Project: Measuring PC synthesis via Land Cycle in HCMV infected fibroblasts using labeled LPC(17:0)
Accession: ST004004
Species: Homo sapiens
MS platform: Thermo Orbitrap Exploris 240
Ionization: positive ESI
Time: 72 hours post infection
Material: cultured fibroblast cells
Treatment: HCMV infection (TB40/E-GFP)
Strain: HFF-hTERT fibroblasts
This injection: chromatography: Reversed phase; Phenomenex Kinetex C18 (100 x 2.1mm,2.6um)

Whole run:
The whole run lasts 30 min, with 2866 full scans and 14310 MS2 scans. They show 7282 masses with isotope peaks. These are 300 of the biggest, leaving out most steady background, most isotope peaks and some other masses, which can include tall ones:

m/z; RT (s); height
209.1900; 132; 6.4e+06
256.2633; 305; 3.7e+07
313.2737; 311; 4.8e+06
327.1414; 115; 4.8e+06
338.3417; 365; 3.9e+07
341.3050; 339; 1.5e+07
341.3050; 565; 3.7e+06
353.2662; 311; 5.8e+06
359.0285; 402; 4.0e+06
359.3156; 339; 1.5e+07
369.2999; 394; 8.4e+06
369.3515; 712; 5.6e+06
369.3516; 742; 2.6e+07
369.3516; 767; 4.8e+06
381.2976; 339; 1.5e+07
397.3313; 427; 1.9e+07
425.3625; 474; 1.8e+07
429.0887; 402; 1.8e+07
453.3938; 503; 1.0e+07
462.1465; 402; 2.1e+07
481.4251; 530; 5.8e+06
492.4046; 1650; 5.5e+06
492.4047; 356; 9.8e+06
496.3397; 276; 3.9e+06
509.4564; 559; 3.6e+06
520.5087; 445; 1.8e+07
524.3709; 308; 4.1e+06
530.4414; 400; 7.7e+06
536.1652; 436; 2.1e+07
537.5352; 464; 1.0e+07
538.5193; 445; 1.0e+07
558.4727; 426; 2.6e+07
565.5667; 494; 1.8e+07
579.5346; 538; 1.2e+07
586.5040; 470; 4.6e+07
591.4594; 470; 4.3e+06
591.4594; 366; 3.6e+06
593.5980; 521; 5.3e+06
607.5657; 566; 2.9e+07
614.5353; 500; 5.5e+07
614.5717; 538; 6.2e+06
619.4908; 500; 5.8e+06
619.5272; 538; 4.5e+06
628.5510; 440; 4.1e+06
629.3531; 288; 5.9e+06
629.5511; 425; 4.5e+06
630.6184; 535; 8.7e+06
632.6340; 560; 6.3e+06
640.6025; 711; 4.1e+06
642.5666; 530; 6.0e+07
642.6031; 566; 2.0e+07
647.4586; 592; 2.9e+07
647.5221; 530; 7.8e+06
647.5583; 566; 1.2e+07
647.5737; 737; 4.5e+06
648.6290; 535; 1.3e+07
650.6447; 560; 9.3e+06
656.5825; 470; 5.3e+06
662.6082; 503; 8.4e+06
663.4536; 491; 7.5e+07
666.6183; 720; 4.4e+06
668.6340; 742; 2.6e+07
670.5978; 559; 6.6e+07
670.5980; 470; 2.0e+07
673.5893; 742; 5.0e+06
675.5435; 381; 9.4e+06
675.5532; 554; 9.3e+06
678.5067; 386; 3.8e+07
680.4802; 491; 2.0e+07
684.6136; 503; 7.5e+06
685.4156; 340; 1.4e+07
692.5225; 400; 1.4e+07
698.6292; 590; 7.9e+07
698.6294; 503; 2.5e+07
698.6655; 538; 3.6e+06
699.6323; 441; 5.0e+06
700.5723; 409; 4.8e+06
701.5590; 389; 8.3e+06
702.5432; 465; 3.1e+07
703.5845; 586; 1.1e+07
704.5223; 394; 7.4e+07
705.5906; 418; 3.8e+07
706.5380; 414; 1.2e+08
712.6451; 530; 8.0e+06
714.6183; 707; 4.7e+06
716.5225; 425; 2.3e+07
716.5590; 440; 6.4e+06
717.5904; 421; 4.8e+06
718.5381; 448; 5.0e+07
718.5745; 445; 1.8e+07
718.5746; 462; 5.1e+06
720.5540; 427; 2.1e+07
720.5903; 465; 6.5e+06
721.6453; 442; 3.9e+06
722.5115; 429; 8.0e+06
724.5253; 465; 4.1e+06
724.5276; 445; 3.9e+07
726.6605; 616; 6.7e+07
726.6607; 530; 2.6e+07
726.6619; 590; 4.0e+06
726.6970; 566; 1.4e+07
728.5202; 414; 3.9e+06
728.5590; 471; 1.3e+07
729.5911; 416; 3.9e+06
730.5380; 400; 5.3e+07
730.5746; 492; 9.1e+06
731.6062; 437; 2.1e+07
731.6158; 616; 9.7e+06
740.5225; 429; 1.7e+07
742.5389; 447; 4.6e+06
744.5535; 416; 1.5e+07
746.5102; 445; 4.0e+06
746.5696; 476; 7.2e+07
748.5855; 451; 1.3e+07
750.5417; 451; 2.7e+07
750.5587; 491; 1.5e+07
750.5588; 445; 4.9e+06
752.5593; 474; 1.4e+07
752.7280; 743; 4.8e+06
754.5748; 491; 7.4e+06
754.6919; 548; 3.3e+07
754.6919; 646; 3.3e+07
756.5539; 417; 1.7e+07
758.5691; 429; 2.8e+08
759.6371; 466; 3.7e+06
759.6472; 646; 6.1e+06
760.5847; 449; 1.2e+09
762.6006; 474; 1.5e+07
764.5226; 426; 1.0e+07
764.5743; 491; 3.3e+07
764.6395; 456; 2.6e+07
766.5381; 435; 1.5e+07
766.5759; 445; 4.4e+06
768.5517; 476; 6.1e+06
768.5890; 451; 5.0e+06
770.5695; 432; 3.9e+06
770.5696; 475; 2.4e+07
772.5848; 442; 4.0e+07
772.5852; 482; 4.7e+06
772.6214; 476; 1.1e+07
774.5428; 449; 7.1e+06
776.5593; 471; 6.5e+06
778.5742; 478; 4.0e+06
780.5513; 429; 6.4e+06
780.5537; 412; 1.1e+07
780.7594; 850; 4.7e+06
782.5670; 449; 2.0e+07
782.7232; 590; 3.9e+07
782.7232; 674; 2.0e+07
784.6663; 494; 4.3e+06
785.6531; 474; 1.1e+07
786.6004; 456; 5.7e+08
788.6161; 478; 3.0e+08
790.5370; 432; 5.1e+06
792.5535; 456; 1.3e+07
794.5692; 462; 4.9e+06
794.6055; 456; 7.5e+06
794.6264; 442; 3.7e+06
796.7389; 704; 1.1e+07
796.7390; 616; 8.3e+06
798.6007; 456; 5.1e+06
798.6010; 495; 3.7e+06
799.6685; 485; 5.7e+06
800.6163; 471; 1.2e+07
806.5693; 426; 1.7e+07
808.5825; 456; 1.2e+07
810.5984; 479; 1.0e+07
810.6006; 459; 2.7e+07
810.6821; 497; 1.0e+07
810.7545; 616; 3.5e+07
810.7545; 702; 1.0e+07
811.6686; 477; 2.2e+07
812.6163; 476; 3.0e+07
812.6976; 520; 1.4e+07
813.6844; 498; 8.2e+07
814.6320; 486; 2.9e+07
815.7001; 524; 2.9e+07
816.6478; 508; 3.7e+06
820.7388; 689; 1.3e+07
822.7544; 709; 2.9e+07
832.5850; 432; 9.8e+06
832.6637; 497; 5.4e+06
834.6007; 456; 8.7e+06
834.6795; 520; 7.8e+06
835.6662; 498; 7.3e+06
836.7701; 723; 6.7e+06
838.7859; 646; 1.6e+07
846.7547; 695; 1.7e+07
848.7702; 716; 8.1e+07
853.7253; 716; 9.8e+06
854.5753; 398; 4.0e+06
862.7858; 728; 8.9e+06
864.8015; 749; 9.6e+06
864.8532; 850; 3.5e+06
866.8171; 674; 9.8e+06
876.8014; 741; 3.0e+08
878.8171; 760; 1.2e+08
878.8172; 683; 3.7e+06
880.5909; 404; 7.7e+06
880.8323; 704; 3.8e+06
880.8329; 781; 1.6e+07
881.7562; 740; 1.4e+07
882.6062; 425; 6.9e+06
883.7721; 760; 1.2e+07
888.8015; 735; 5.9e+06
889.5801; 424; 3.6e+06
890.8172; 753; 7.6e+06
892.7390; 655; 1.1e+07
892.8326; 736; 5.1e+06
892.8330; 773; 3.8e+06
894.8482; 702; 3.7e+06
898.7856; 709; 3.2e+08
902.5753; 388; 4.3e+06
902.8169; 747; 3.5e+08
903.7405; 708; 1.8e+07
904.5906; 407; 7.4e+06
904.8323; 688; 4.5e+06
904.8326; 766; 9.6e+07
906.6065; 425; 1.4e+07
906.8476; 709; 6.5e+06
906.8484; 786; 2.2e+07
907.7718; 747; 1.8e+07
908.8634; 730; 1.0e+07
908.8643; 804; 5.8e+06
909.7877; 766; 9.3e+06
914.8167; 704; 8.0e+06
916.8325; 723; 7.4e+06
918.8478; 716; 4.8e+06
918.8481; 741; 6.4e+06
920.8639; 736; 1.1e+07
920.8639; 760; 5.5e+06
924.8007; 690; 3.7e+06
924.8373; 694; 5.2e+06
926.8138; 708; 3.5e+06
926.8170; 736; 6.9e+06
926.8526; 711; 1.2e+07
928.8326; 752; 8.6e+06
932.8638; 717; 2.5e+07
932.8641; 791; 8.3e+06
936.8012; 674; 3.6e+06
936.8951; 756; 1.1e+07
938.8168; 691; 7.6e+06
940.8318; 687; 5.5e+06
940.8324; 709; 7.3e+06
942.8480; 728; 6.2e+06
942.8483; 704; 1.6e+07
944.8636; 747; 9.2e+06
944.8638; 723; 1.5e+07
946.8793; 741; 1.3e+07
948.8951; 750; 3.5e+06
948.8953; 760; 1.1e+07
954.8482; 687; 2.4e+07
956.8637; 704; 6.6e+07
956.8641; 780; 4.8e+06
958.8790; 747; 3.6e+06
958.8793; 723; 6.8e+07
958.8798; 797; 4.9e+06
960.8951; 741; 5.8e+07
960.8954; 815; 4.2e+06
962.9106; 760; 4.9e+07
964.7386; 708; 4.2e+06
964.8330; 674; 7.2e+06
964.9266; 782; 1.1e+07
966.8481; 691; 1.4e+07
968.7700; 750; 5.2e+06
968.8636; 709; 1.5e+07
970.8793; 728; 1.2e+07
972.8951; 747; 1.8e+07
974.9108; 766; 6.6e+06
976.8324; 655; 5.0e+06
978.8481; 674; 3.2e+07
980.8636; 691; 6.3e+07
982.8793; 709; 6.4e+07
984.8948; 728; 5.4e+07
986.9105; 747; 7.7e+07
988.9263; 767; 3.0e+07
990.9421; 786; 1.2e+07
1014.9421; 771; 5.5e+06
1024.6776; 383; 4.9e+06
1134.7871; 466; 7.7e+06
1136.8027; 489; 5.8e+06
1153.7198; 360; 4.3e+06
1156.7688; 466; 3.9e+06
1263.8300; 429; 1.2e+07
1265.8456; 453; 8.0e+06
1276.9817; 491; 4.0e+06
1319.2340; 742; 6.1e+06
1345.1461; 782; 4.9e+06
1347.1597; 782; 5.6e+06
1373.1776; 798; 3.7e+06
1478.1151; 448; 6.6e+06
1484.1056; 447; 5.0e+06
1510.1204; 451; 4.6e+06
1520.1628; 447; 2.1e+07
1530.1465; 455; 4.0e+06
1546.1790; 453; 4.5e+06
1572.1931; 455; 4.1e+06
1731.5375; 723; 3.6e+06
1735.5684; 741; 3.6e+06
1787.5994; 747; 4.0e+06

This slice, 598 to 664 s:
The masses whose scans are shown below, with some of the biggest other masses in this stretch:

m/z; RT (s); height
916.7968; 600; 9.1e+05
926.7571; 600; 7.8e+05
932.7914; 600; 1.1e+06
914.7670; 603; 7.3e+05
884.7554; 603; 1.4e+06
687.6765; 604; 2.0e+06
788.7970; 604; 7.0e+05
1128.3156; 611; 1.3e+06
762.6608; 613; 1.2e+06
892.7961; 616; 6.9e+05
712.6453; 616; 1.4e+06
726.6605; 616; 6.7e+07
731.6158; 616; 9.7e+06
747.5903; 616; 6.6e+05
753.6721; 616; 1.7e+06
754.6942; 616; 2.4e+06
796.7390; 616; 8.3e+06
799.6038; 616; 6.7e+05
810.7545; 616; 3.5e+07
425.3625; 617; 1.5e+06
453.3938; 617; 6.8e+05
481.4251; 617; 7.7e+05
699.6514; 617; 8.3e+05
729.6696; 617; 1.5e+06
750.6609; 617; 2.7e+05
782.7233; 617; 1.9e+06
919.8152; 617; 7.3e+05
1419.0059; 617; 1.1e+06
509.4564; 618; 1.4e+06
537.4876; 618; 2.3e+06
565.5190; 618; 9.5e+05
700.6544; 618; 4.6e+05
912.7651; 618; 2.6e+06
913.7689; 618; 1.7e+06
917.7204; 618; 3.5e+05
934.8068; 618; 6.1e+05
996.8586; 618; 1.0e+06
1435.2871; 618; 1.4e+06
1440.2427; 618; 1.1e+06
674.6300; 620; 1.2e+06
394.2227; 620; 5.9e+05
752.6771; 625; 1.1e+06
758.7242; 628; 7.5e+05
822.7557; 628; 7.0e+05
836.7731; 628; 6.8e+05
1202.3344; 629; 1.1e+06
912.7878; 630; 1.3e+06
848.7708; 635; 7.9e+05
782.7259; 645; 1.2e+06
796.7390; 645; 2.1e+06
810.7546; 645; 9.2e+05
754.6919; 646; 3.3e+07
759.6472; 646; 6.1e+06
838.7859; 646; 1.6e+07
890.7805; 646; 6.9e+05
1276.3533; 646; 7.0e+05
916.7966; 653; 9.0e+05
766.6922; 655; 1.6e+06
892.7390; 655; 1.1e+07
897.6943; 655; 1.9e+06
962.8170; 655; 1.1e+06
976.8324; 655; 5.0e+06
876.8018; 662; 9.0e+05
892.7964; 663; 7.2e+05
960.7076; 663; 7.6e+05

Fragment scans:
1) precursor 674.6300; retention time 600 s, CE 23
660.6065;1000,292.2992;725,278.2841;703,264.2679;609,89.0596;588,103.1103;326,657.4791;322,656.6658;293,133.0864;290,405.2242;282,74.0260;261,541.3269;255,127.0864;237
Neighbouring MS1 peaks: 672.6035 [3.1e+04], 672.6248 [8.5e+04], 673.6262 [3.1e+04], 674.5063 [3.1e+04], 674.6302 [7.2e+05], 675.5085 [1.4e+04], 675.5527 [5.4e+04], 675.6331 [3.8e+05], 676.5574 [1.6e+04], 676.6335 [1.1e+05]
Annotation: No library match. No formula scored well.

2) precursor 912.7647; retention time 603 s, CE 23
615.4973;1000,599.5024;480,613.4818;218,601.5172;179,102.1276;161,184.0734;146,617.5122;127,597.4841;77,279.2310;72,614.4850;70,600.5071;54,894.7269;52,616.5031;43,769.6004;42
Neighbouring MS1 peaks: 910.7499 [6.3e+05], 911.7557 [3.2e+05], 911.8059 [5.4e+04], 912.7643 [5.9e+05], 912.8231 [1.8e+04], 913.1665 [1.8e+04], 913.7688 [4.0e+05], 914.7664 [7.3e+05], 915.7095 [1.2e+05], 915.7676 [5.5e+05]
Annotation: Best ion formula, uncertain: C57H102NO7+. (p = 0.83). Likely class: Glycerolipids.
Peaks: 279.2310 = C18H31O2+ | 599.5024 = C39H67O4+ | 601.5172 = C39H69O4+ | 613.4818 = C39H65O5+ | 615.4973 = C39H67O5+ | 617.5122 = C39H69O5+

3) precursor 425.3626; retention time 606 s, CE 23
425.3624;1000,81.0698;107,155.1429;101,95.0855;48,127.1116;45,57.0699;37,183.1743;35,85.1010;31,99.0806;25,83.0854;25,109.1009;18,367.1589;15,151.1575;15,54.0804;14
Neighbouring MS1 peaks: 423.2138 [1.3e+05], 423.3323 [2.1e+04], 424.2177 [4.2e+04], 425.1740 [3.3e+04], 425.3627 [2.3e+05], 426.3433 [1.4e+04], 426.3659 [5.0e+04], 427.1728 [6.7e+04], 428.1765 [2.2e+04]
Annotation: Ion formula C26H49O4+; adduct and structure open. Possibly formed in the source. (p = 1.00).
Peaks: 57.0699 = C4H9+ | 81.0698 = C6H9+ | 83.0854 = C6H11+ | 85.1010 = C6H13+ | 95.0855 = C7H11+ | 99.0806 = C6H11O+ | 109.1009 = C8H13+ | 127.1116 = C8H15O+ | 155.1429 = C10H19O+ | 183.1743 = C12H23O+ | 425.3624 = C26H49O4+ precursor

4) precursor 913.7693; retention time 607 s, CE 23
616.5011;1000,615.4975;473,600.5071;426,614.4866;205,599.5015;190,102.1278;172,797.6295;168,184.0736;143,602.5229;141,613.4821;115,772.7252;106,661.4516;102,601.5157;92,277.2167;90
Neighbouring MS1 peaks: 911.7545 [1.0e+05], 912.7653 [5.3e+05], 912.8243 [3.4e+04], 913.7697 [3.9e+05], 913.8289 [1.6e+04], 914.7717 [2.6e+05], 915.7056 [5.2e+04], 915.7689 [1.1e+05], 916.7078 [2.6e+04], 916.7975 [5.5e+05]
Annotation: Best ion formula, uncertain: C57H102NO7+. The selected precursor is its M+1 isotope peak.

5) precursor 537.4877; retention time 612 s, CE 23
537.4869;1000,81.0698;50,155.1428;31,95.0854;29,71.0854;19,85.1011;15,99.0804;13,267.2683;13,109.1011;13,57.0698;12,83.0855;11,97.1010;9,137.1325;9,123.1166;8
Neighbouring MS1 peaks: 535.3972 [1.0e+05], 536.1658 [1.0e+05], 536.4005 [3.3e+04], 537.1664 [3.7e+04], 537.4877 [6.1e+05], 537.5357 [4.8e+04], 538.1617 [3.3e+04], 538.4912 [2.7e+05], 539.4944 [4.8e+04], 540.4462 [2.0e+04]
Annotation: Ion formula C34H65O4+; adduct and structure open. (p = 0.99). Likely class: Glycerolipids.
Peaks: 57.0698 = C4H9+ | 71.0854 = C5H11+ | 81.0698 = C6H9+ | 83.0855 = C6H11+ | 85.1011 = C6H13+ | 95.0854 = C7H11+ | 97.1010 = C7H13+ | 99.0804 = C6H11O+ | 109.1011 = C8H13+ | 123.1166 = C9H15+ | 137.1325 = C10H17+ | 155.1428 = C10H19O+ | 267.2683 = C18H35O+ | 537.4869 = C34H65O4+ precursor

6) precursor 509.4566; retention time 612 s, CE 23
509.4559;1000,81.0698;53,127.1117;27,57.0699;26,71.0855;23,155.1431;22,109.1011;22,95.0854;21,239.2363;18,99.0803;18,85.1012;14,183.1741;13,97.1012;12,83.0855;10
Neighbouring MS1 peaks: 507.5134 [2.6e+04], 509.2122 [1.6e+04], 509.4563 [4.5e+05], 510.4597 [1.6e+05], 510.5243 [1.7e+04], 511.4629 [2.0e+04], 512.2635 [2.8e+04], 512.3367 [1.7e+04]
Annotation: Ion formula C32H61O4+; adduct and structure open. (p = 0.99). Likely class: Glycerolipids. Possibly formed in the source.
Peaks: 57.0699 = C4H9+ | 71.0855 = C5H11+ | 81.0698 = C6H9+ | 83.0855 = C6H11+ | 85.1012 = C6H13+ | 95.0854 = C7H11+ | 97.1012 = C7H13+ | 99.0803 = C6H11O+ | 109.1011 = C8H13+ | 127.1117 = C8H15O+ | 155.1431 = C10H19O+ | 183.1741 = C12H23O+ | 239.2363 = C16H31O+ | 509.4559 = C32H61O4+ precursor

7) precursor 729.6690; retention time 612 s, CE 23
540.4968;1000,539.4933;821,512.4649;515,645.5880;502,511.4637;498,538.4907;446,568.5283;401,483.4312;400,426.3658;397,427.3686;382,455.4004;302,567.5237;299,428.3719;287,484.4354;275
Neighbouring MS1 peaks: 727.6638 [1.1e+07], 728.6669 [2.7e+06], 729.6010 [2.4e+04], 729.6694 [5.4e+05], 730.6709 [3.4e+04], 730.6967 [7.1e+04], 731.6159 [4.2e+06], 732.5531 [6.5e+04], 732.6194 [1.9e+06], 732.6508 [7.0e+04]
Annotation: Best ion formula, uncertain: C43H89N2O6+. Another ion of the same compound would help confirm this.

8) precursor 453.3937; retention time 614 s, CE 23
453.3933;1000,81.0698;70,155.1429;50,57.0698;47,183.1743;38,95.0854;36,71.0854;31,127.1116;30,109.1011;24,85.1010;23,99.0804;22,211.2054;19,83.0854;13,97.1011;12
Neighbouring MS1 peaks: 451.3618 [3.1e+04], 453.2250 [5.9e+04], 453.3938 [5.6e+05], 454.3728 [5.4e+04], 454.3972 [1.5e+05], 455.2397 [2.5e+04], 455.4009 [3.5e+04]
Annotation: Ion formula C28H53O4+; adduct and structure open. (p = 0.94).
Peaks: 57.0698 = C4H9+ | 71.0854 = C5H11+ | 81.0698 = C6H9+ | 83.0854 = C6H11+ | 85.1010 = C6H13+ | 95.0854 = C7H11+ | 97.1011 = C7H13+ | 99.0804 = C6H11O+ | 109.1011 = C8H13+ | 127.1116 = C8H15O+ | 155.1429 = C10H19O+ | 183.1743 = C12H23O+ | 211.2054 = C14H27O+ | 453.3933 = C28H53O4+ precursor

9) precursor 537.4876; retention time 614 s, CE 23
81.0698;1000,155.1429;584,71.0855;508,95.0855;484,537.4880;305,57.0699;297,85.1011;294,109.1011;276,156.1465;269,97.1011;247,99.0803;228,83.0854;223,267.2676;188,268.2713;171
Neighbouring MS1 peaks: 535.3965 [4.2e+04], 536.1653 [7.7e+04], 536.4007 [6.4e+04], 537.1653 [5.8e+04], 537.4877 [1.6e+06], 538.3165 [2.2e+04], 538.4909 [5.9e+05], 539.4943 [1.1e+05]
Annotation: Ion formula C34H65O4+; adduct and structure open. (p = 0.99). Likely class: Glycerolipids.
Peaks: 57.0699 = C4H9+ | 71.0855 = C5H11+ | 81.0698 = C6H9+ | 83.0854 = C6H11+ | 85.1011 = C6H13+ | 95.0855 = C7H11+ | 97.1011 = C7H13+ | 99.0803 = C6H11O+ | 109.1011 = C8H13+ | 155.1429 = C10H19O+ | 267.2676 = C18H35O+ | 537.4880 = C34H65O4+ precursor

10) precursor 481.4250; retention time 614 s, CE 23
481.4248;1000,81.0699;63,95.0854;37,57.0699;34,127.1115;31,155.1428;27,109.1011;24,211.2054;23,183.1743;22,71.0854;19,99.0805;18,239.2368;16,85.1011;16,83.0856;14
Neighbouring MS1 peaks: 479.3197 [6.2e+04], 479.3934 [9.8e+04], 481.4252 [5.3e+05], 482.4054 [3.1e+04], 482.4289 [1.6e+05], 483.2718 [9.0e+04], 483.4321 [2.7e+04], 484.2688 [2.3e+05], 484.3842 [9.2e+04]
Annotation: Ion formula C30H57O4+; adduct and structure open. (p = 0.99). Likely class: Glycerolipids. Possibly formed in the source.
Peaks: 57.0699 = C4H9+ | 71.0854 = C5H11+ | 81.0699 = C6H9+ | 83.0856 = C6H11+ | 85.1011 = C6H13+ | 95.0854 = C7H11+ | 99.0805 = C6H11O+ | 109.1011 = C8H13+ | 127.1115 = C8H15O+ | 155.1428 = C10H19O+ | 183.1743 = C12H23O+ | 211.2054 = C14H27O+ | 239.2368 = C16H31O+ | 481.4248 = C30H57O4+ precursor

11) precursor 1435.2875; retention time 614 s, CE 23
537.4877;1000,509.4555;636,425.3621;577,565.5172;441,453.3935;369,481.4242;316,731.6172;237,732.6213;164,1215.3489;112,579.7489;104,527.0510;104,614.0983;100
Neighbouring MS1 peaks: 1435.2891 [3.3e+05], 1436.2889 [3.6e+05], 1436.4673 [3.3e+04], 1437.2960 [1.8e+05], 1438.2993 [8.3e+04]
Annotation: Ion formula C88H172NO12+; adduct and structure open. Another ion of the same compound would help confirm this. Much of the strong signal is not assigned to this ion.

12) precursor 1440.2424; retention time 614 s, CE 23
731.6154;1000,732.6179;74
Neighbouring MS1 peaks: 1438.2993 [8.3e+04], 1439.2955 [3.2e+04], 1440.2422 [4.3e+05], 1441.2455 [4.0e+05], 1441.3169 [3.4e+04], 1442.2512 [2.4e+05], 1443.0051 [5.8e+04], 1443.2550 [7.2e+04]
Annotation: Ion formula C88H168NaO12+; adduct and structure open. Another ion of the same compound would help confirm this. Much of the strong signal is not assigned to this ion.

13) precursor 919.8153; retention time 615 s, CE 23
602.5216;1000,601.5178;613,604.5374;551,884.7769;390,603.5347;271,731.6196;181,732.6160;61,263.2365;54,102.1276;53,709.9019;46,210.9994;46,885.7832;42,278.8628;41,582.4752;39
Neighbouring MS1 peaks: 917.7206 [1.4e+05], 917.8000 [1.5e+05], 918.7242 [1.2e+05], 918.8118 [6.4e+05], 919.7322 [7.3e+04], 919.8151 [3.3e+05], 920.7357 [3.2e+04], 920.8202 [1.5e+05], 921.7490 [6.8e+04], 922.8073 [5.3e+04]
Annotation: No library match. No formula scored well. Mass differences fit H2O + NH3 to 884.7769.

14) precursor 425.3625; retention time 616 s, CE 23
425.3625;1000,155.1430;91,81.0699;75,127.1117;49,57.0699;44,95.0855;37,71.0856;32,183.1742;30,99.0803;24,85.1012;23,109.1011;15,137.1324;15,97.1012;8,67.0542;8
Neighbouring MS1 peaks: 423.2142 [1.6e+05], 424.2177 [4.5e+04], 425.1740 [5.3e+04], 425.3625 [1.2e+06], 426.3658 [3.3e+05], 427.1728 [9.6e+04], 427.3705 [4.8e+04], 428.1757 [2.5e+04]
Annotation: Comes out with scan 11, which has this ion among its fragments, so it may be a piece broken off in the ion source. From this scan alone: Ion formula C26H49O4+; adduct and structure open. Possibly formed in the source. (p = 1.00).
Peaks: 57.0699 = C4H9+ | 67.0542 = C5H7+ | 71.0856 = C5H11+ | 81.0699 = C6H9+ | 85.1012 = C6H13+ | 95.0855 = C7H11+ | 97.1012 = C7H13+ | 99.0803 = C6H11O+ | 109.1011 = C8H13+ | 127.1117 = C8H15O+ | 137.1324 = C10H17+ | 155.1430 = C10H19O+ | 183.1742 = C12H23O+ | 425.3625 = C26H49O4+ precursor

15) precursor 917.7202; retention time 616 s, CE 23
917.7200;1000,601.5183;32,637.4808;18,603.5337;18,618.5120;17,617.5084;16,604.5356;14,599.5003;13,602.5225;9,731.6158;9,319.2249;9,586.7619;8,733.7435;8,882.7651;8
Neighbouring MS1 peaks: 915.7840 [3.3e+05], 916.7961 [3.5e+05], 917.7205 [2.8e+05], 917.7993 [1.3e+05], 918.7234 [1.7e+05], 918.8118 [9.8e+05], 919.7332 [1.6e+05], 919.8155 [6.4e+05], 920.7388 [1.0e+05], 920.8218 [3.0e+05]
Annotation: Best ion formula, uncertain: C57H98NaO7+.
Peaks: 319.2249 = C18H32NaO3+ | 599.5003 = C37H68NaO4+ | 601.5183 = C39H69O4+ | 731.6158 = C44H84NaO6+ | 917.7200 = C57H98NaO7+ precursor

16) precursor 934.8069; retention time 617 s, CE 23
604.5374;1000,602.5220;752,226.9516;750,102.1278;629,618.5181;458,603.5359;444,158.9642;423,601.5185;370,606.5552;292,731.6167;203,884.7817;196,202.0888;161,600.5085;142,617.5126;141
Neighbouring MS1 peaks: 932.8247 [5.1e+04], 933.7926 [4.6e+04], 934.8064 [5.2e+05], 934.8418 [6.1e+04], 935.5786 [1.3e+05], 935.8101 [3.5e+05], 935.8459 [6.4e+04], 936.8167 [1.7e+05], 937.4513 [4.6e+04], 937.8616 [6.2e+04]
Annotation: Ion formula C57H108NO8+; adduct and structure open. A better scan would help confirm this.

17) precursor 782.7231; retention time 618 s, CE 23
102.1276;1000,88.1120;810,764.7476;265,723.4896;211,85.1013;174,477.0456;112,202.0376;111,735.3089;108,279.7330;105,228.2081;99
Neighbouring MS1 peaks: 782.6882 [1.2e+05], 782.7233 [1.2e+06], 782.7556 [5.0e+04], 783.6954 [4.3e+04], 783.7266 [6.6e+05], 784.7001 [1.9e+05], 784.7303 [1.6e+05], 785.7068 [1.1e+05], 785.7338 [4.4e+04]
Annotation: Best ion formula, uncertain: C48H96NO6+. (p = 0.87).
Peaks: 85.1013 = C6H13+

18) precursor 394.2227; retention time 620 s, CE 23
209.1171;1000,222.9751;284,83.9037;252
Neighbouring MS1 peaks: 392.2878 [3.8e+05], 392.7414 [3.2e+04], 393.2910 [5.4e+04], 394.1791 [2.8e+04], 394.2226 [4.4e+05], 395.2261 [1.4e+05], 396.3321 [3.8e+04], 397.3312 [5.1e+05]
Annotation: Best ion formula, uncertain: C21H32NO6+. Another ion of the same compound would help confirm this. (p = 0.68).
Peaks: 209.1171 = C12H17O3+

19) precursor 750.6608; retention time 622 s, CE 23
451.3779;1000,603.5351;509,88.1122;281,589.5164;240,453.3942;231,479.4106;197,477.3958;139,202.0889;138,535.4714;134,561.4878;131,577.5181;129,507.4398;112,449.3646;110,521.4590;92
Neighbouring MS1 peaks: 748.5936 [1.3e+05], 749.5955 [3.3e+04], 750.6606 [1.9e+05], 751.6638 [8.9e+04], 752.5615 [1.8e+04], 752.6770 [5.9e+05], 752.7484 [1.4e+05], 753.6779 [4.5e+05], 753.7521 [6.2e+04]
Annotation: Ion formula C46H88NO6+; adduct and structure open. (p = 1.00). Likely class: Glycerolipids.
Peaks: 451.3779 = C28H51O4+ | 453.3942 = C28H53O4+ | 479.4106 = C30H55O4+ | 507.4398 = C32H59O4+ | 535.4714 = C34H63O4+ | 561.4878 = C36H65O4+ | 577.5181 = C37H69O4+ | 603.5351 = C39H71O4+

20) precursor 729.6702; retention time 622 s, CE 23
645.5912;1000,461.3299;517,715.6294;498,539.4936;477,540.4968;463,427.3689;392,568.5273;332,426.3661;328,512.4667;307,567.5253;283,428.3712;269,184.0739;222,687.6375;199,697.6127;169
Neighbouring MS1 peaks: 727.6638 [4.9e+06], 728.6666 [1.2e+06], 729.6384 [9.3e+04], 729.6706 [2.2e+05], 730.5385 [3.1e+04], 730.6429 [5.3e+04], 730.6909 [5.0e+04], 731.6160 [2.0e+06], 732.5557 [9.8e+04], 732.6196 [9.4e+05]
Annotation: Best ion formula, uncertain: C43H89N2O6+. Another ion of the same compound would help confirm this.

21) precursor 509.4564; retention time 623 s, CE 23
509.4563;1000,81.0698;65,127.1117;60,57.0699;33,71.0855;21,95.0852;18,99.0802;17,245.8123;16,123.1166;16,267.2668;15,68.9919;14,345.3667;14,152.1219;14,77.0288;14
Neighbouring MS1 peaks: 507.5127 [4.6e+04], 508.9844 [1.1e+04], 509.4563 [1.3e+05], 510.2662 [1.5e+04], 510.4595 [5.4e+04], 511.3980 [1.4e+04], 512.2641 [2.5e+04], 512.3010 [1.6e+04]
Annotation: Elutes with scan 11, which has this ion among its fragments, so it may be a piece broken off in the ion source. Without that clue: Best ion formula, uncertain: C32H61O4+. Possibly formed in the source. (p = 0.87).
Peaks: 57.0699 = C4H9+ | 71.0855 = C5H11+ | 81.0698 = C6H9+ | 95.0852 = C7H11+ | 99.0802 = C6H11O+ | 123.1166 = C9H15+ | 127.1117 = C8H15O+ | 509.4563 = C32H61O4+ precursor

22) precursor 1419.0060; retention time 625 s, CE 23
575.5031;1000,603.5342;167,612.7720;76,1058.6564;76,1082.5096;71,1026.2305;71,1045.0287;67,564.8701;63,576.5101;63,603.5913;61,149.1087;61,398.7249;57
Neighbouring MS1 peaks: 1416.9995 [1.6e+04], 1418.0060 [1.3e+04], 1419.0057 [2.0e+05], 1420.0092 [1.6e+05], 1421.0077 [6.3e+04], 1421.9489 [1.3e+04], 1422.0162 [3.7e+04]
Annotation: Best ion formula, uncertain: C77H146NO17P2+. Much of the strong signal is not assigned to this ion.

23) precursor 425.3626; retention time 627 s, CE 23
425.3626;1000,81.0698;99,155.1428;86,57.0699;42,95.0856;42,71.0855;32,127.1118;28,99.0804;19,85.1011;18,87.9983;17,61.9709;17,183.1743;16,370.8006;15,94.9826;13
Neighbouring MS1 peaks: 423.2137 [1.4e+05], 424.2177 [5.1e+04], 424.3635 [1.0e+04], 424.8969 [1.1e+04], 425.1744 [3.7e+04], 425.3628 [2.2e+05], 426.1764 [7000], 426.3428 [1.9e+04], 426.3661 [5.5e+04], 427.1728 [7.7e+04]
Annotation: This mass peaks at the same time as that of scan 11, whose fragments include this mass, so it may be a piece broken off in the ion source. Without that clue: Ion formula C26H49O4+; adduct and structure open. Possibly formed in the source. (p = 1.00).
Peaks: 57.0699 = C4H9+ | 71.0855 = C5H11+ | 81.0698 = C6H9+ | 85.1011 = C6H13+ | 95.0856 = C7H11+ | 99.0804 = C6H11O+ | 127.1118 = C8H15O+ | 155.1428 = C10H19O+ | 183.1743 = C12H23O+ | 425.3626 = C26H49O4+ precursor

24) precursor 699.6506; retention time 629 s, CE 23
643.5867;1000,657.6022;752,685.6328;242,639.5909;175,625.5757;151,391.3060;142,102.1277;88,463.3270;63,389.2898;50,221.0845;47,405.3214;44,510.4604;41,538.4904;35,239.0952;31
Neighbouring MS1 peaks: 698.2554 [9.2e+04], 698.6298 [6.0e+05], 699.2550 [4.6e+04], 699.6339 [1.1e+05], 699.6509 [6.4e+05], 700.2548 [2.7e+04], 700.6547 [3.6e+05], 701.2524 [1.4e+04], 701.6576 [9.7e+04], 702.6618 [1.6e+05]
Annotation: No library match. Tentative formulas, best first: C43H87O6+, score 0.73; C44H83N4O2+, score 0.08. Top candidate: [M+H]+ of C43H86O6. If C43H87O6+: assigned product ions: 685.6328 C42H85O6+, 657.6022 C40H81O6+, 643.5867 C39H79O6+, 639.5909 C40H79O5+, 625.5757 C39H77O5+, 405.3214 C22H45O6+, 391.3060 C21H43O6+, 389.2898 C21H41O6+. Mass differences fit C3H6 to 657.6022, C4H8 to 643.5867.

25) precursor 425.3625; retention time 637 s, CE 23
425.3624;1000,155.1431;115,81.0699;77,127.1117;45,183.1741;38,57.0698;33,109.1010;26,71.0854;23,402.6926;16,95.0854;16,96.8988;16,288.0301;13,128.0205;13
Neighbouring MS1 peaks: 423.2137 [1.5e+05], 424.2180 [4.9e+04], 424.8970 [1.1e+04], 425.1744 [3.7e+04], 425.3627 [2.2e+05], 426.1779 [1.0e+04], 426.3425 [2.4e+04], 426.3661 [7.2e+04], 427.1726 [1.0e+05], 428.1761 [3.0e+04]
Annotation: This mass peaks at the same time as that of scan 11, which has this ion among its fragments, so it may be a piece formed before the scan. From this scan alone: Ion formula C26H49O4+; adduct and structure open. Possibly formed in the source. (p = 1.00).
Peaks: 57.0698 = C4H9+ | 71.0854 = C5H11+ | 81.0699 = C6H9+ | 95.0854 = C7H11+ | 109.1010 = C8H13+ | 127.1117 = C8H15O+ | 155.1431 = C10H19O+ | 183.1741 = C12H23O+ | 425.3624 = C26H49O4+ precursor

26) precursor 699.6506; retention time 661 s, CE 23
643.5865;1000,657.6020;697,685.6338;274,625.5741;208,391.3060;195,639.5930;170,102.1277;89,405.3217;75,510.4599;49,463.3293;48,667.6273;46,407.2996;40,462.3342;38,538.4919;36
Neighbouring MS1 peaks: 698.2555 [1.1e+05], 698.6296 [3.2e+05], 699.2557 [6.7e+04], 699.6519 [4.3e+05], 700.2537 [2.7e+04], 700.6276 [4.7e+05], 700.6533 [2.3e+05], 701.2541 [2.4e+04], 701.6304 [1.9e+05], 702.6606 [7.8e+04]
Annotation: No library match. Tentative formulas, best first: C43H87O6+, score 0.79; C44H83N4O2+, score 0.10. Top candidate: [M+H]+ of C43H86O6. If C43H87O6+: fragment formulas: 685.6338 C42H85O6+, 657.6020 C40H81O6+, 643.5865 C39H79O6+, 639.5930 C40H79O5+, 405.3217 C22H45O6+, 391.3060 C21H43O6+. Mass differences fit C3H6 to 657.6020, C4H8 to 643.5865.

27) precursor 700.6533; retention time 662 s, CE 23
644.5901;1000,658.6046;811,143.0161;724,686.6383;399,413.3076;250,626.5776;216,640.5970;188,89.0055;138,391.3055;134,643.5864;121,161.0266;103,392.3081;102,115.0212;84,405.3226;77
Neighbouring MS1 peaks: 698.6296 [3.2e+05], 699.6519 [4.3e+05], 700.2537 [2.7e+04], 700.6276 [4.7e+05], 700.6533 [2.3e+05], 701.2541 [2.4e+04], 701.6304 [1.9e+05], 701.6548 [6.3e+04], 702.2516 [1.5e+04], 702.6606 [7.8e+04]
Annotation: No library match. No formula scored well. Mass differences fit C3H6 to 658.6046, C4H8 to 644.5901. The spectrum may be mixed.

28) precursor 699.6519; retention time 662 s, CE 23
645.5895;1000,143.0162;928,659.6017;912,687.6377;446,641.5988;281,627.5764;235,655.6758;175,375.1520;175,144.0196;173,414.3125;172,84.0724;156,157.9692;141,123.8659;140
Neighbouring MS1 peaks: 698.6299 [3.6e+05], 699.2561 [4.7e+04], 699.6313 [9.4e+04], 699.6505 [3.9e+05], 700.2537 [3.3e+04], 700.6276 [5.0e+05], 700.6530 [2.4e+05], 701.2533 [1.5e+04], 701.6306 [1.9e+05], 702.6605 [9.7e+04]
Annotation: Likely inorganic or metal-containing ion. (p = 0.65)

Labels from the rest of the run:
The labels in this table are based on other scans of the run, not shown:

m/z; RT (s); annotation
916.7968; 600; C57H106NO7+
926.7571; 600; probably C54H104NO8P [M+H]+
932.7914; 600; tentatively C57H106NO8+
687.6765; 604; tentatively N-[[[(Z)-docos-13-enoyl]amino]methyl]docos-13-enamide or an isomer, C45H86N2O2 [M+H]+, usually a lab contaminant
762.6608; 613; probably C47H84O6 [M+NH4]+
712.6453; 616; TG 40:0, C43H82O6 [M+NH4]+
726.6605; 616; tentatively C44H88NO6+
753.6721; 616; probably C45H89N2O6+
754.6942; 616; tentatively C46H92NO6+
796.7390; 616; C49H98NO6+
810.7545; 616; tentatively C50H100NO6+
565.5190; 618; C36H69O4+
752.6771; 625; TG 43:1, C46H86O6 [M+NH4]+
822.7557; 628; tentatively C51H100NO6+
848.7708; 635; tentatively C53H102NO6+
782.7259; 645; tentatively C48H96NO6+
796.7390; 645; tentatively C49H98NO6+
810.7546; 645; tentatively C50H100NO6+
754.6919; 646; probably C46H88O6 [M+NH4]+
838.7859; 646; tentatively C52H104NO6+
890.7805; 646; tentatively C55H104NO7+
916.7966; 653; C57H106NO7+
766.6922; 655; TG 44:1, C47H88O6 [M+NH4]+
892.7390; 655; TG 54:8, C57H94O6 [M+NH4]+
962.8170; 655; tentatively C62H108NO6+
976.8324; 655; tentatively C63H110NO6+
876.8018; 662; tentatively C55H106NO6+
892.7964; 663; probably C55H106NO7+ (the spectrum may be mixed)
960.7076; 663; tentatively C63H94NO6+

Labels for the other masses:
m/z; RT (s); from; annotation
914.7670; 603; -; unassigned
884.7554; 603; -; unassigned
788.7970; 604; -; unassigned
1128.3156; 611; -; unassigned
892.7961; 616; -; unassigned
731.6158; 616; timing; probably [M+Na]+ of the molecule that gives 726.6605 (tentatively C44H84O6)
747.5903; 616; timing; probably [M+K]+ of the molecule that gives 726.6605 (tentatively C44H84O6)
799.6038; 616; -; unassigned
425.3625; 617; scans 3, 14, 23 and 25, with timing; C26H49O4+, probably an in-source fragment of the molecule that gives 1435.2871 (C88H172NO12+)
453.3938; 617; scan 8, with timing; C28H53O4+, probably an in-source fragment of the molecule that gives 1435.2871 (C88H172NO12+)
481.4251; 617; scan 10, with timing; C30H57O4+, probably an in-source fragment of the molecule that gives 1435.2871 (C88H172NO12+)
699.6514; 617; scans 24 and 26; unassigned
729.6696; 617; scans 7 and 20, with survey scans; probably an isotope peak of 726.6605, and not the ion that its scan alone suggests
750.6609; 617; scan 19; C46H88NO6+
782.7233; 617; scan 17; tentatively C48H96NO6+
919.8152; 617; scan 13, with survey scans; probably an isotope peak of 918.8117
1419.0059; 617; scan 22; tentatively C77H146NO17P2+ (the spectrum may be mixed)
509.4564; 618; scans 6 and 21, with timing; C32H61O4+, probably an in-source fragment of the molecule that gives 1435.2871 (C88H172NO12+)
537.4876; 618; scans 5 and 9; C34H65O4+
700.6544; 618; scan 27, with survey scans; probably an isotope peak of 699.6514
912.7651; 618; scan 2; tentatively C57H102NO7+
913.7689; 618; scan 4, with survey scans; probably an isotope peak of 912.7651
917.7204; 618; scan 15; tentatively C57H98NaO7+
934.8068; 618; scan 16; probably C57H108NO8+
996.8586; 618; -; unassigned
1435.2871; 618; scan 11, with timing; probably [2M+NH4]+ of the molecule that gives 726.6605 (tentatively C44H84O6)
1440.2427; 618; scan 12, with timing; probably [2M+Na]+ of the molecule that gives 726.6605 (tentatively C44H84O6)
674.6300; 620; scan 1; unassigned
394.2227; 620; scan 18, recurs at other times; tentatively C21H32NO6+ (perhaps background, or a peak's tail)
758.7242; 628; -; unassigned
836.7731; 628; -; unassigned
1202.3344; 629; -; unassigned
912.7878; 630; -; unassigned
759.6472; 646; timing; probably [M+Na]+ of the molecule that gives 754.6919 (C46H88O6)
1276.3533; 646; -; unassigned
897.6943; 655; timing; probably [M+Na]+ of the molecule that gives 892.7390 (TG 54:8)

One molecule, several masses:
- At 616 s, 5 masses probably come from one molecule, C44H84O6: 726.6605 [M+NH4]+, 731.6158 [M+Na]+, 747.5903 [M+K]+, 1440.2427 [2M+Na]+ and 1435.2871 [2M+NH4]+.
- At 646 s, 2 masses probably come from one molecule, C46H88O6: 754.6919 [M+NH4]+ and 759.6472 [M+Na]+.
- At 655 s, 2 masses probably come from one molecule, TG 54:8 (C57H94O6): 892.7390 [M+NH4]+ and 897.6943 [M+Na]+.